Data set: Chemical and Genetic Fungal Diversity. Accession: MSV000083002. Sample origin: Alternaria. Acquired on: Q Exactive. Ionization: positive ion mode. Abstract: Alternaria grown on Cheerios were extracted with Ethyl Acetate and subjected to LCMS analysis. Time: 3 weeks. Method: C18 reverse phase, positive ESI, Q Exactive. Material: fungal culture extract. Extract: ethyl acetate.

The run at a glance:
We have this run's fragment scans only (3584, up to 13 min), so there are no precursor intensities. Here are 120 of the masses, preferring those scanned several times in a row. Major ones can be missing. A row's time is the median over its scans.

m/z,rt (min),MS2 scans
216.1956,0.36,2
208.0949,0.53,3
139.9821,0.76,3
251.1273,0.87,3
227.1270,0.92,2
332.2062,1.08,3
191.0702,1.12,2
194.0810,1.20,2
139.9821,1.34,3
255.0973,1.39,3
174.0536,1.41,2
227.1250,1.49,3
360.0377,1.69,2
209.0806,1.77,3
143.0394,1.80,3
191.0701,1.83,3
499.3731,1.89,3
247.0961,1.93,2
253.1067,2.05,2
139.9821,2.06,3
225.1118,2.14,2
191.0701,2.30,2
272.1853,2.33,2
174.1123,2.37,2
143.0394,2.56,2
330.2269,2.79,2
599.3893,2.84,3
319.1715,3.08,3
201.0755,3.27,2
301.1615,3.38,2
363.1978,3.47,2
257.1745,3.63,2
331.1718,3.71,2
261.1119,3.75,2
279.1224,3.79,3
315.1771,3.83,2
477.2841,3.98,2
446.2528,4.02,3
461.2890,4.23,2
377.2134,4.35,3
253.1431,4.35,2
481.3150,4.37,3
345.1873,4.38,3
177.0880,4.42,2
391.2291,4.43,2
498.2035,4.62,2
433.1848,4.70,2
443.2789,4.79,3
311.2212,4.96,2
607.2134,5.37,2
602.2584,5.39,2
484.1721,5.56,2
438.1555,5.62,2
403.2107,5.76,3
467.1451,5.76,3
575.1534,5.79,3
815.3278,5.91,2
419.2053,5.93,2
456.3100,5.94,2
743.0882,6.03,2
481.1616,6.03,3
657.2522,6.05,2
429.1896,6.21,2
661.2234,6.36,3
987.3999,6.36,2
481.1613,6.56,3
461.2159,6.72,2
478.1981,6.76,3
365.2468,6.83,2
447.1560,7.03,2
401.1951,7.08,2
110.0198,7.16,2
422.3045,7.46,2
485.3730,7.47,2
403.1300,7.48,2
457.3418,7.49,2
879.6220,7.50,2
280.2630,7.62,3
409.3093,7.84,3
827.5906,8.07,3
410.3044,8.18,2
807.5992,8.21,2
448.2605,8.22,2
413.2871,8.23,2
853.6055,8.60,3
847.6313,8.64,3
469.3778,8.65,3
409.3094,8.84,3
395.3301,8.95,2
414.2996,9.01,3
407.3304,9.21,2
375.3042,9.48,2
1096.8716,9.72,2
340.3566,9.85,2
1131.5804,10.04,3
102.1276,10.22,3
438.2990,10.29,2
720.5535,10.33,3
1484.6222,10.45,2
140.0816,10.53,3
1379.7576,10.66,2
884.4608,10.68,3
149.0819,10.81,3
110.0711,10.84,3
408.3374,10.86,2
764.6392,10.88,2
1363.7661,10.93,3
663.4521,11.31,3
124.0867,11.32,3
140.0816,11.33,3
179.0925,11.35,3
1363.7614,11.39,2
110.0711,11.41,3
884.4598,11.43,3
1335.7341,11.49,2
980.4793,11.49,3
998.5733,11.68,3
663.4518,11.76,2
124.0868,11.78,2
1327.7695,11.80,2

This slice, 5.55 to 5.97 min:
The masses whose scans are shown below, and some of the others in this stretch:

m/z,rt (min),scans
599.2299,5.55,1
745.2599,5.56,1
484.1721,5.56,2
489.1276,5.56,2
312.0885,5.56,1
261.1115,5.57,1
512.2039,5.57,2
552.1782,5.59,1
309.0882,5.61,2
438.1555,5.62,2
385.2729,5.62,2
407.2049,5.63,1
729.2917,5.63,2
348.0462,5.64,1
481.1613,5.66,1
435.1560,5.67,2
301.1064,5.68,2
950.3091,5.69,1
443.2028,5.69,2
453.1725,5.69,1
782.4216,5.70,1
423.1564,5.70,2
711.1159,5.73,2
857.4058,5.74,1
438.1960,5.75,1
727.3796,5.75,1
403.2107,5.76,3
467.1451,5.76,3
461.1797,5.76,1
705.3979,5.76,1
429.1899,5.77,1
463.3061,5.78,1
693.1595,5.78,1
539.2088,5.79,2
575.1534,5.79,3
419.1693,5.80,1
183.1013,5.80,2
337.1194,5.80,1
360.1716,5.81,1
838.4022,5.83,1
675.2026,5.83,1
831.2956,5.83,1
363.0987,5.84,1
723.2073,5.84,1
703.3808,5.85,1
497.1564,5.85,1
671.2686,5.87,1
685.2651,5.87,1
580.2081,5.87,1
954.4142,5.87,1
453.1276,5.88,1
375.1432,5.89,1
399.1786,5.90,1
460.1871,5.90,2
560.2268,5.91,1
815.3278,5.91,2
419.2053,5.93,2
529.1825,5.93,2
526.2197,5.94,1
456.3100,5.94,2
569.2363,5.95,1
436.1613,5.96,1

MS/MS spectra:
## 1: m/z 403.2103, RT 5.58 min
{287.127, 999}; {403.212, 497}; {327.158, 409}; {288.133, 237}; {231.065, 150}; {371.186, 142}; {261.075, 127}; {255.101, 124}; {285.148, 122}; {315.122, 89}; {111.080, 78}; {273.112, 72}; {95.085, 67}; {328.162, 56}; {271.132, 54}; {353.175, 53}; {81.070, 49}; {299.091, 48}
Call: Likely formula C23H30O6 ([M+H]+, ion C23H31O6+). Estimated probability 0.95.
Annotated peaks: 403.212 C23H31O6+ (precursor); 371.186 C22H27O5+ loss of CH4O; 353.175 C22H25O4+; 327.158 C20H23O4+ loss of C3H8O2; 315.122 C18H19O5+ loss of C5H12O; 287.127 C17H19O4+; 285.148 C18H21O3+; 273.112 C16H17O4+; 271.132 C17H19O3+; 261.075 C14H13O5+; 255.101 C16H15O3+; 231.065 C13H11O4+; 111.080 C7H11O+; 95.085 C7H11+; 81.070 C6H9+

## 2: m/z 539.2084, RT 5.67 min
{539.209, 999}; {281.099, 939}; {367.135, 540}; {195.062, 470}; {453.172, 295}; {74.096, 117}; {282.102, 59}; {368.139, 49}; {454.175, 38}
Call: The ion is C24H36NaO12+. Estimated probability 1.00.
Annotated peaks: 539.209 C24H36NaO12+ (precursor); 453.172 C20H30NaO10+ loss of C4H6O2; 367.135 C16H24NaO8+; 281.099 C12H18NaO6+; 195.062 C8H12NaO4+

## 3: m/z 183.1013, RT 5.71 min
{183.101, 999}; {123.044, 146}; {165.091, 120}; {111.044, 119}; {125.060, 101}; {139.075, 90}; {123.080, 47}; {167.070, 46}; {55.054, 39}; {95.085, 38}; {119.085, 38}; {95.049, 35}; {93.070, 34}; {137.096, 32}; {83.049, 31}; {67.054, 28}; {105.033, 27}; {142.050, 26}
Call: The ion is C10H15O3+. Estimated probability 1.00.
Annotated peaks: 183.101 C10H15O3+ (precursor); 167.070 C9H11O3+ loss of CH4; 165.091 C10H13O2+ loss of H2O; 139.075 C8H11O2+ loss of C2H4O; 137.096 C9H13O+ loss of CH2O2; 125.060 C7H9O2+ loss of C3H6O; 123.080 C8H11O+ loss of C2H4O2; 123.044 C7H7O2+ loss of C3H8O; 119.085 C9H11+ loss of CH2O2 + H2O; 111.044 C6H7O2+ loss of C4H8O; 105.033 C7H5O+; 95.085 C7H11+ loss of C3H4O3; 95.049 C6H7O+ loss of C4H8O2; 93.070 C7H9+ loss of C3H6O3; 83.049 C5H7O+; 67.054 C5H7+; 55.054 C4H7+

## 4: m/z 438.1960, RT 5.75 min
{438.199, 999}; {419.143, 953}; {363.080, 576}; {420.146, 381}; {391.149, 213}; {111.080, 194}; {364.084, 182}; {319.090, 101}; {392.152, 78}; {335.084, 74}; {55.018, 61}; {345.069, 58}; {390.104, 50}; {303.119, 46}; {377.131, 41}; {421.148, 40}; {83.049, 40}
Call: Fragments with one fitting formula: 111.080 C7H11O+, 55.018 C3H3O+. No confident formula. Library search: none.

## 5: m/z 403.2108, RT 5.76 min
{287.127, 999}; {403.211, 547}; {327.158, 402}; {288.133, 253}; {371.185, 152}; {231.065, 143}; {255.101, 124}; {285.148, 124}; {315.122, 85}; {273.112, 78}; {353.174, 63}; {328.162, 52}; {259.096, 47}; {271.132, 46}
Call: Likely formula C23H30O6 ([M+H]+, ion C23H31O6+). Estimated probability 0.99.
Annotated peaks: 403.211 C23H31O6+ (precursor); 371.185 C22H27O5+ loss of CH4O; 353.174 C22H25O4+; 327.158 C20H23O4+ loss of C3H8O2; 315.122 C18H19O5+ loss of C5H12O; 287.127 C17H19O4+; 285.148 C18H21O3+; 273.112 C16H17O4+; 271.132 C17H19O3+; 259.096 C15H15O4+; 255.101 C16H15O3+; 231.065 C13H11O4+

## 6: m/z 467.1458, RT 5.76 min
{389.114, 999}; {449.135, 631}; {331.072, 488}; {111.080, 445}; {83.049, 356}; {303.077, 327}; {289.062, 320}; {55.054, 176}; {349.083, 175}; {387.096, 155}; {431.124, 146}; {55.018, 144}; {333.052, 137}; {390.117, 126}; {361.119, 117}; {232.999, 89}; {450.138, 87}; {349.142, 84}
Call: Likely formula C23H27ClO8 ([M+H]+, ion C23H28ClO8+). Estimated probability 0.99.
Annotated peaks: 449.135 C23H26ClO7+ loss of H2O; 431.124 C23H24ClO6+ loss of 2 H2O; 389.114 C21H22ClO5+ loss of C2H6O3; 361.119 C20H22ClO4+; 349.083 C18H18ClO5+; 333.052 C17H14ClO5+; 331.072 C18H16ClO4+; 303.077 C17H16ClO3+; 289.062 C16H14ClO3+; 232.999 C12H6ClO3+; 111.080 C7H11O+; 83.049 C5H7O+; 55.054 C4H7+; 55.018 C3H3O+

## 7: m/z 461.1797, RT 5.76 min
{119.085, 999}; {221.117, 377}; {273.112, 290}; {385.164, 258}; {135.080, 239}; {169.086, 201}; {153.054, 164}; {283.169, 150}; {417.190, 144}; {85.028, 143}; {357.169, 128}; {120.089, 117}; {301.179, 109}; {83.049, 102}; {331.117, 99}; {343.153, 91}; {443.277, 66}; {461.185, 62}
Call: Tentative composition C24H29O9+. Estimated probability 0.87.
Annotated peaks: 461.185 C24H29O9+ (precursor); 417.190 C23H29O7+ loss of CO2; 385.164 C22H25O6+ loss of C2H4O3; 357.169 C21H25O5+; 343.153 C20H23O5+; 331.117 C18H19O6+; 301.179 C19H25O3+; 283.169 C19H23O2+; 273.112 C16H17O4+; 221.117 C13H17O3+; 169.086 C9H13O3+; 153.054 C8H9O3+; 135.080 C9H11O+; 119.085 C9H11+; 85.028 C4H5O2+; 83.049 C5H7O+

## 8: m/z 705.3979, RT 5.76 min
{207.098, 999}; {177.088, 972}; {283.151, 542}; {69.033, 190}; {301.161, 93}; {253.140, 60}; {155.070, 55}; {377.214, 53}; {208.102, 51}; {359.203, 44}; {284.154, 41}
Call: Fragments with one fitting formula: 155.070 C8H11O3+, 69.033 C4H5O+. No confident formula. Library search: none.

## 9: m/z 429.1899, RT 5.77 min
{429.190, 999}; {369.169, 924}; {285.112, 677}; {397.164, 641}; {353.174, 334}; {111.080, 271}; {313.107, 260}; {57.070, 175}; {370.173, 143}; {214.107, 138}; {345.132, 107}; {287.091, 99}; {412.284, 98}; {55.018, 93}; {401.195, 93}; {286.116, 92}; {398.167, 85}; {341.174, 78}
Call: Tentative composition C24H29O7+. Estimated probability 0.86.
Annotated peaks: 429.190 C24H29O7+ (precursor); 401.195 C23H29O6+ loss of CO; 397.164 C23H25O6+ loss of CH4O; 369.169 C22H25O5+ loss of C2H4O2; 353.174 C22H25O4+ loss of C2H4O3; 345.132 C19H21O6+ loss of C5H8O; 341.174 C21H25O4+ loss of C3H4O3; 313.107 C18H17O5+; 287.091 C16H15O5+; 285.112 C17H17O4+; 111.080 C7H11O+; 57.070 C4H9+; 55.018 C3H3O+

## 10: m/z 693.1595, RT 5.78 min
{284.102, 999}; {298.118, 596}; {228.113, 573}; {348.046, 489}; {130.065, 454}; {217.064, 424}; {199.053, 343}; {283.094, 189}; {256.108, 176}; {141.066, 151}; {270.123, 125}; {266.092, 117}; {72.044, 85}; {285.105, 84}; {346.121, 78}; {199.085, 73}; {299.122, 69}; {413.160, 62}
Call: Likely formula C32H32N6O6S3 ([M+H]+, ion C32H33N6O6S3+). Estimated probability 0.79. Likely class: Indoles and derivatives.
Annotated peaks: 141.066 C6H9N2O2+; 130.065 C9H8N+; 72.044 C3H6NO+

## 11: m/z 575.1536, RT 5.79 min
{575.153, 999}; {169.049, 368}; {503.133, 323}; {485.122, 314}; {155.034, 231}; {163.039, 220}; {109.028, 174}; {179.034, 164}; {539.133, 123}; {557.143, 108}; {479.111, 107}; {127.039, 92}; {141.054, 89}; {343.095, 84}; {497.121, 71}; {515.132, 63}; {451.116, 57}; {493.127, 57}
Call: Likely formula C31H26O11 ([M+H]+, ion C31H27O11+). Estimated probability 0.94.
Chance of each structure for C31H26O11 [M+H]+: COC(=O)C12Oc3cc4c(c(O)c3C(O)=C1C(=O)CCC2O)C1C=CC2(C4)C(C(=O)c3c(O)cc(C)cc3C2O)C1=O 0.08; Xanthoquinodin B5, COC(=O)C12Oc3c(c(O)cc4c3C3C=CC5(C4)C(=C(O)c4c(O)cc(C)cc4C5O)C3=O)C(O)=C1C(=O)CCC2O 0.07; not listed 0.85
Annotated peaks: 575.153 C31H27O11+ (precursor); 557.143 C31H25O10+ loss of H2O; 539.133 C31H23O9+ loss of 2 H2O; 515.132 C29H23O9+ loss of C2H4O2; 503.133 C28H23O9+ loss of C3H4O2; 497.121 C29H21O8+ loss of C2H6O3; 493.127 C30H21O7+; 485.122 C28H21O8+ loss of C3H6O3; 479.111 C29H19O7+; 451.116 C28H19O6+; 343.095 C22H15O4+; 179.034 C9H7O4+; 169.049 C8H9O4+; 163.039 C9H7O3+; 155.034 C7H7O4+; 141.054 C7H9O3+; 127.039 C6H7O3+; 109.028 C6H5O2+

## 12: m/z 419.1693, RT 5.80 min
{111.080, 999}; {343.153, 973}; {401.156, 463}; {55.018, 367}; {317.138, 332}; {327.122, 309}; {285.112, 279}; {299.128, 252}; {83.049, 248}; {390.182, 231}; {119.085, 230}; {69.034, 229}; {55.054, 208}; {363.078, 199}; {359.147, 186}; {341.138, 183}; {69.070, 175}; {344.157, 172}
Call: The ion is C22H27O8+. Estimated probability 0.96.
Annotated peaks: 359.147 C20H23O6+ loss of C2H4O2; 343.153 C20H23O5+ loss of C2H4O3; 341.138 C20H21O5+ loss of C2H6O3; 327.122 C19H19O5+ loss of C3H8O3; 317.138 C18H21O5+; 299.128 C18H19O4+; 285.112 C17H17O4+; 119.085 C9H11+; 111.080 C7H11O+; 83.049 C5H7O+; 69.070 C5H9+; 69.034 C4H5O+; 55.054 C4H7+; 55.018 C3H3O+

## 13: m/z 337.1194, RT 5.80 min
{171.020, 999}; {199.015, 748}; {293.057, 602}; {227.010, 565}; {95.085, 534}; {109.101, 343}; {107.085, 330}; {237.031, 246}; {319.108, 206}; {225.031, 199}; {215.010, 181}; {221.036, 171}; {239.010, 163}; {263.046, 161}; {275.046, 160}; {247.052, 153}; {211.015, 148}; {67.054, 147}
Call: Likely formula C18H21ClO4 ([M+H]+, ion C18H22ClO4+). Estimated probability 0.83.
Annotated peaks: 319.108 C18H20ClO3+ loss of H2O; 293.057 C15H14ClO4+ loss of C3H8; 275.046 C15H12ClO3+; 263.046 C14H12ClO3+ loss of C4H10O; 247.052 C14H12ClO2+ loss of C4H10O2; 239.010 C11H8ClO4+ loss of C7H14; 237.031 C12H10ClO3+; 227.010 C10H8ClO4+; 225.031 C11H10ClO3+; 221.036 C12H10ClO2+; 215.010 C9H8ClO4+; 211.015 C10H8ClO3+; 199.015 C9H8ClO3+; 171.020 C8H8ClO2+; 109.101 C8H13+; 107.085 C8H11+; 95.085 C7H11+; 67.054 C5H7+

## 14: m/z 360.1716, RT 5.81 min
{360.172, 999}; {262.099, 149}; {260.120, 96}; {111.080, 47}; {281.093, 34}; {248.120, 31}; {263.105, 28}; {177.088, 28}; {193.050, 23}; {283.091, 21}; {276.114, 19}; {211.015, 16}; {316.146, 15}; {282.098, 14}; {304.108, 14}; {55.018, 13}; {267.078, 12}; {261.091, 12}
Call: Fragments with one fitting formula: 111.080 C7H11O+, 55.018 C3H3O+. No confident formula. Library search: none.

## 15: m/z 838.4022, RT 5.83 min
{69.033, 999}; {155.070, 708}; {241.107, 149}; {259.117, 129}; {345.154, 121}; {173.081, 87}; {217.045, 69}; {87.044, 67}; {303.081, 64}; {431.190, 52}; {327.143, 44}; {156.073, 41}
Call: Likely formula C38H60O19 ([M+NH4]+, ion C38H64NO19+). Estimated probability 0.72.
Chance of each structure for C38H60O19 [M+NH4]+: CCOC(=O)CC(C)OC(=O)CC(C)OC(=O)CC(C)OC(=O)CC(C)OC(=O)CC(C)OC(=O)CC(C)OC(=O)CC(C)OC(=O)CC(C)OC(=O)CC(C)O (in silico) 0.15; not listed 0.85
Annotated peaks: 431.190 C20H31O10+; 345.154 C16H25O8+; 327.143 C16H23O7+; 259.117 C12H19O6+; 241.107 C12H17O5+; 173.081 C8H13O4+; 155.070 C8H11O3+; 87.044 C4H7O2+; 69.033 C4H5O+

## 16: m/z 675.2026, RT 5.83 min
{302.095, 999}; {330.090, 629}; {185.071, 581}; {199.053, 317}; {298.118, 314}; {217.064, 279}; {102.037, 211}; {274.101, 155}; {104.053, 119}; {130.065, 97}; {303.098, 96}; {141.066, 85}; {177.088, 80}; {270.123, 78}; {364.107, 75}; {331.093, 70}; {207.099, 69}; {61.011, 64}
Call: Fragments with one fitting formula: 141.066 C6H9N2O2+, 130.065 C9H8N+. No confident formula. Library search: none.

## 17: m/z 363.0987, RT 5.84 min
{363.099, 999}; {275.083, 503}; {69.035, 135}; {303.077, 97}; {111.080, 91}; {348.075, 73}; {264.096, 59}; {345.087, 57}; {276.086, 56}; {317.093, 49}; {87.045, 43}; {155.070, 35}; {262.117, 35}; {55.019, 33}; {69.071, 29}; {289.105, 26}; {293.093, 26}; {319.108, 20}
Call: Neutral losses: C2H4O2 to 303.077. Fragments with one fitting formula: 155.070 C8H11O3+, 111.080 C7H11O+. No confident formula. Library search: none.

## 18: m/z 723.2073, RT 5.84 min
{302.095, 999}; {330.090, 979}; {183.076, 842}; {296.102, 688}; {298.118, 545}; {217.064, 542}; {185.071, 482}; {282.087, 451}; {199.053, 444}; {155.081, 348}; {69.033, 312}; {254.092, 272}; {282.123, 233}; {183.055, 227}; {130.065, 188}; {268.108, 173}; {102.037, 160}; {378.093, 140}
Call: Fragments with one fitting formula: 155.081 C7H11N2O2+, 130.065 C9H8N+, 69.033 C4H5O+. No confident formula. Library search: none.

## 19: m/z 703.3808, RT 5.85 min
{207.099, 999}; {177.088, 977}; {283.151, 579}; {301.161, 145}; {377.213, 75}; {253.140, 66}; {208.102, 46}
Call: Ranked ion formulas (unconfirmed): C40H56NaO9+ 0.57. If right, neutral C40H56O9, [M+Na]+. If C40H56NaO9+: peaks explained: 377.213 C16H34NaO8+, 301.161 C13H26NaO6+, 283.151 C13H24NaO5+, 253.140 C12H22NaO4+, 207.099 C10H16NaO3+, 177.088 C9H14NaO2+. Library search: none.

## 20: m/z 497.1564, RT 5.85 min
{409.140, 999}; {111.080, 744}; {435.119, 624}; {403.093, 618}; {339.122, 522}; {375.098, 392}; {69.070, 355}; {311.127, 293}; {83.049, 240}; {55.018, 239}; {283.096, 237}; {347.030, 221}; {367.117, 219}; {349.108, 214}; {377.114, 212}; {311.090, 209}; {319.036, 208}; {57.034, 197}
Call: Fragments with one fitting formula: 111.080 C7H11O+, 83.049 C5H7O+, 69.070 C5H9+, 57.034 C3H5O+, 55.018 C3H3O+. Ranked ion formulas (unconfirmed): C28H26NaO7+ 0.12. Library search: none.

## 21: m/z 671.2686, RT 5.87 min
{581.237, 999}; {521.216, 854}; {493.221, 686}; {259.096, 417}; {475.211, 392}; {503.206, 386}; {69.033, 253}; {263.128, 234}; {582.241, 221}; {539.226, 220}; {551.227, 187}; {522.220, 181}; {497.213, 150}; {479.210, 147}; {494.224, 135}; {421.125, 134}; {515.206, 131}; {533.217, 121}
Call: Likely formula C35H42O13 ([M+H]+, ion C35H43O13+). Estimated probability 0.83.
Annotated peaks: 581.237 C32H37O10+ loss of C3H6O3; 551.227 C31H35O9+; 539.226 C30H35O9+; 533.217 C31H33O8+; 521.216 C30H33O8+; 503.206 C30H31O7+; 493.221 C29H33O7+; 479.210 C21H35O12+; 475.211 C29H31O6+; 263.128 C15H19O4+; 259.096 C15H15O4+; 69.033 C4H5O+

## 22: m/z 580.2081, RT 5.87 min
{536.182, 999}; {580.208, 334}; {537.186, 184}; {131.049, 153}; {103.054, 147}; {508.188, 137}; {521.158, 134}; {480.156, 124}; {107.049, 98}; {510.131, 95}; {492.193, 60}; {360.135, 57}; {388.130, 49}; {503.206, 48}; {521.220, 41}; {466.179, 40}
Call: Fragments with one fitting formula: 107.049 C7H7O+, 103.054 C8H7+. No confident formula. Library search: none.

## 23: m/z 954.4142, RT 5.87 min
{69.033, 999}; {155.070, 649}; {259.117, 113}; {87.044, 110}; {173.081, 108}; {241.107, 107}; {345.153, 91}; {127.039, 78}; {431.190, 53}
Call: Fragments with one fitting formula: 155.070 C8H11O3+, 127.039 C6H7O3+, 87.044 C4H7O2+, 69.033 C4H5O+. No confident formula. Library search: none.

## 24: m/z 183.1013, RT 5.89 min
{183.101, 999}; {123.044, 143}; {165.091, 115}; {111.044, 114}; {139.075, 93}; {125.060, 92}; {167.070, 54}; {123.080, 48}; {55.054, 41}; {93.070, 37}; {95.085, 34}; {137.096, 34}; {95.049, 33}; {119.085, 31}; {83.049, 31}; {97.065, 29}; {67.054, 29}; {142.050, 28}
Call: Likely formula C10H14O3 ([M+H]+, ion C10H15O3+). Estimated probability 0.87.
Annotated peaks: 183.101 C10H15O3+ (precursor); 167.070 C9H11O3+ loss of CH4; 165.091 C10H13O2+ loss of H2O; 139.075 C8H11O2+ loss of C2H4O; 137.096 C9H13O+ loss of CH2O2; 125.060 C7H9O2+ loss of C3H6O; 123.080 C8H11O+ loss of C2H4O2; 123.044 C7H7O2+ loss of C3H8O; 119.085 C9H11+ loss of CH2O2 + H2O; 111.044 C6H7O2+ loss of C4H8O; 97.065 C6H9O+ loss of C4H6O2; 95.085 C7H11+ loss of C3H4O3; 95.049 C6H7O+ loss of C4H8O2; 93.070 C7H9+ loss of C3H6O3; 83.049 C5H7O+; 67.054 C5H7+; 55.054 C4H7+

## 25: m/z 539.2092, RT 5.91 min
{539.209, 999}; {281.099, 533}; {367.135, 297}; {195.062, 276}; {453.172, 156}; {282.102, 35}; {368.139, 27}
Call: The ion is C24H36NaO12+. Estimated probability 1.00.
Annotated peaks: 539.209 C24H36NaO12+ (precursor); 453.172 C20H30NaO10+ loss of C4H6O2; 367.135 C16H24NaO8+; 281.099 C12H18NaO6+; 195.062 C8H12NaO4+

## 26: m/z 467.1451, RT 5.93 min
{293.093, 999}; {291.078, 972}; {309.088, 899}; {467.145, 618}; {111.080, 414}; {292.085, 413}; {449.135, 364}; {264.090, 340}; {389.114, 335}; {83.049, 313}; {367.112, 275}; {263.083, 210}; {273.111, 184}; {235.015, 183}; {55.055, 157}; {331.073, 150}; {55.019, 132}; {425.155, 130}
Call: Likely formula C23H27ClO8 ([M+H]+, ion C23H28ClO8+). This scan alone may not settle the call. Estimated probability 0.83.
Annotated peaks: 467.145 C23H28ClO8+ (precursor); 449.135 C23H26ClO7+ loss of H2O; 389.114 C21H22ClO5+ loss of C2H6O3; 331.073 C18H16ClO4+; 309.088 C16H18ClO4+; 293.093 C16H18ClO3+; 292.085 C16H17ClO3+•; 291.078 C16H16ClO3+; 273.111 C16H17O4+; 264.090 C15H17ClO2+•; 263.083 C15H16ClO2+; 235.015 C12H8ClO3+; 111.080 C7H11O+; 83.049 C5H7O+; 55.055 C4H7+; 55.019 C3H3O+

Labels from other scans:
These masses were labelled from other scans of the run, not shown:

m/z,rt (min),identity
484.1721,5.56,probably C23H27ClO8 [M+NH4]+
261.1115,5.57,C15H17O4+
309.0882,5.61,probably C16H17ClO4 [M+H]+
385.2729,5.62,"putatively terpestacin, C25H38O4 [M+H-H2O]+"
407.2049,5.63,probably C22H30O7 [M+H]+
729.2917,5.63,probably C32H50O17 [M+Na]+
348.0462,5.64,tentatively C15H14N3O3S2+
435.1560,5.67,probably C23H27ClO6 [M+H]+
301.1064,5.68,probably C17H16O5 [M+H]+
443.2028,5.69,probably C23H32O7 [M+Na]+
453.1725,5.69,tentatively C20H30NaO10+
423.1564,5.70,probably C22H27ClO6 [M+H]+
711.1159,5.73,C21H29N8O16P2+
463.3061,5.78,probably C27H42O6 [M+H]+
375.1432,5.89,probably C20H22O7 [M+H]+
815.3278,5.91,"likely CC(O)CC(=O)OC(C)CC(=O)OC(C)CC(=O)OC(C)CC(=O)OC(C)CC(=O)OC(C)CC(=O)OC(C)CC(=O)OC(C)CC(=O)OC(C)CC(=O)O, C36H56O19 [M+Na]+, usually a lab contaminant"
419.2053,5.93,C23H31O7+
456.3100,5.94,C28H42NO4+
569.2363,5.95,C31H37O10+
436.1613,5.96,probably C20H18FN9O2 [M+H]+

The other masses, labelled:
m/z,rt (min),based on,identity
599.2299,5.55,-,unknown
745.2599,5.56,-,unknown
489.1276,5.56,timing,probably [M+Na]+ of the molecule that gives 484.1721 (C23H27ClO8)
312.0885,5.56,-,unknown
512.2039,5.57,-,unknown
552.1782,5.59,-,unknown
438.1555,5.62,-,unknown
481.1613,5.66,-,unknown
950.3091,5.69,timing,probably [2M+NH4]+ of the molecule that gives 467.1451 (C23H27ClO8)
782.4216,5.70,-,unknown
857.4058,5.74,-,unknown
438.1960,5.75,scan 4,unknown
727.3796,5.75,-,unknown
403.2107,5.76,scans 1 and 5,probably C23H30O6 [M+H]+
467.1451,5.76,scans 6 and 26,probably C23H27ClO8 [M+H]+
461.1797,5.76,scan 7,tentatively C24H29O9+
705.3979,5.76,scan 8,unknown
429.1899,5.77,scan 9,tentatively C24H29O7+
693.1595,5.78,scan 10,probably C32H32N6O6S3 [M+H]+
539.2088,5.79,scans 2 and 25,C24H36NaO12+
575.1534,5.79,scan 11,probably C31H26O11 [M+H]+
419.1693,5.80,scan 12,C22H27O8+
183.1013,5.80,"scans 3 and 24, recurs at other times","probably C10H14O3 [M+H]+ (perhaps background, or a peak's tail)"
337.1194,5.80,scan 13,probably C18H21ClO4 [M+H]+
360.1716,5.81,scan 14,unknown
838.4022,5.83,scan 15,probably C38H60O19 [M+NH4]+
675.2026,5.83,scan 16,unknown
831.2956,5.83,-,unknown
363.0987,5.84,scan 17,unknown
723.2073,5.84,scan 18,unknown
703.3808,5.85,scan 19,unknown
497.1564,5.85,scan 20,unknown
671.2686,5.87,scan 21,probably C35H42O13 [M+H]+
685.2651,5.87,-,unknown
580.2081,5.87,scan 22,unknown
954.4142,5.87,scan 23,unknown
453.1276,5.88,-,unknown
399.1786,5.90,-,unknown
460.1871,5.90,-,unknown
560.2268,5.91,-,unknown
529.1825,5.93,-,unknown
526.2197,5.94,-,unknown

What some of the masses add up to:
- At 5.56 min, 2 masses probably come from one molecule, C23H27ClO8: 484.1721 [M+NH4]+ and 489.1276 [M+Na]+.
- At 5.76 min, 2 masses probably come from one molecule, C23H27ClO8: 467.1451 [M+H]+ and 950.3091 [2M+NH4]+.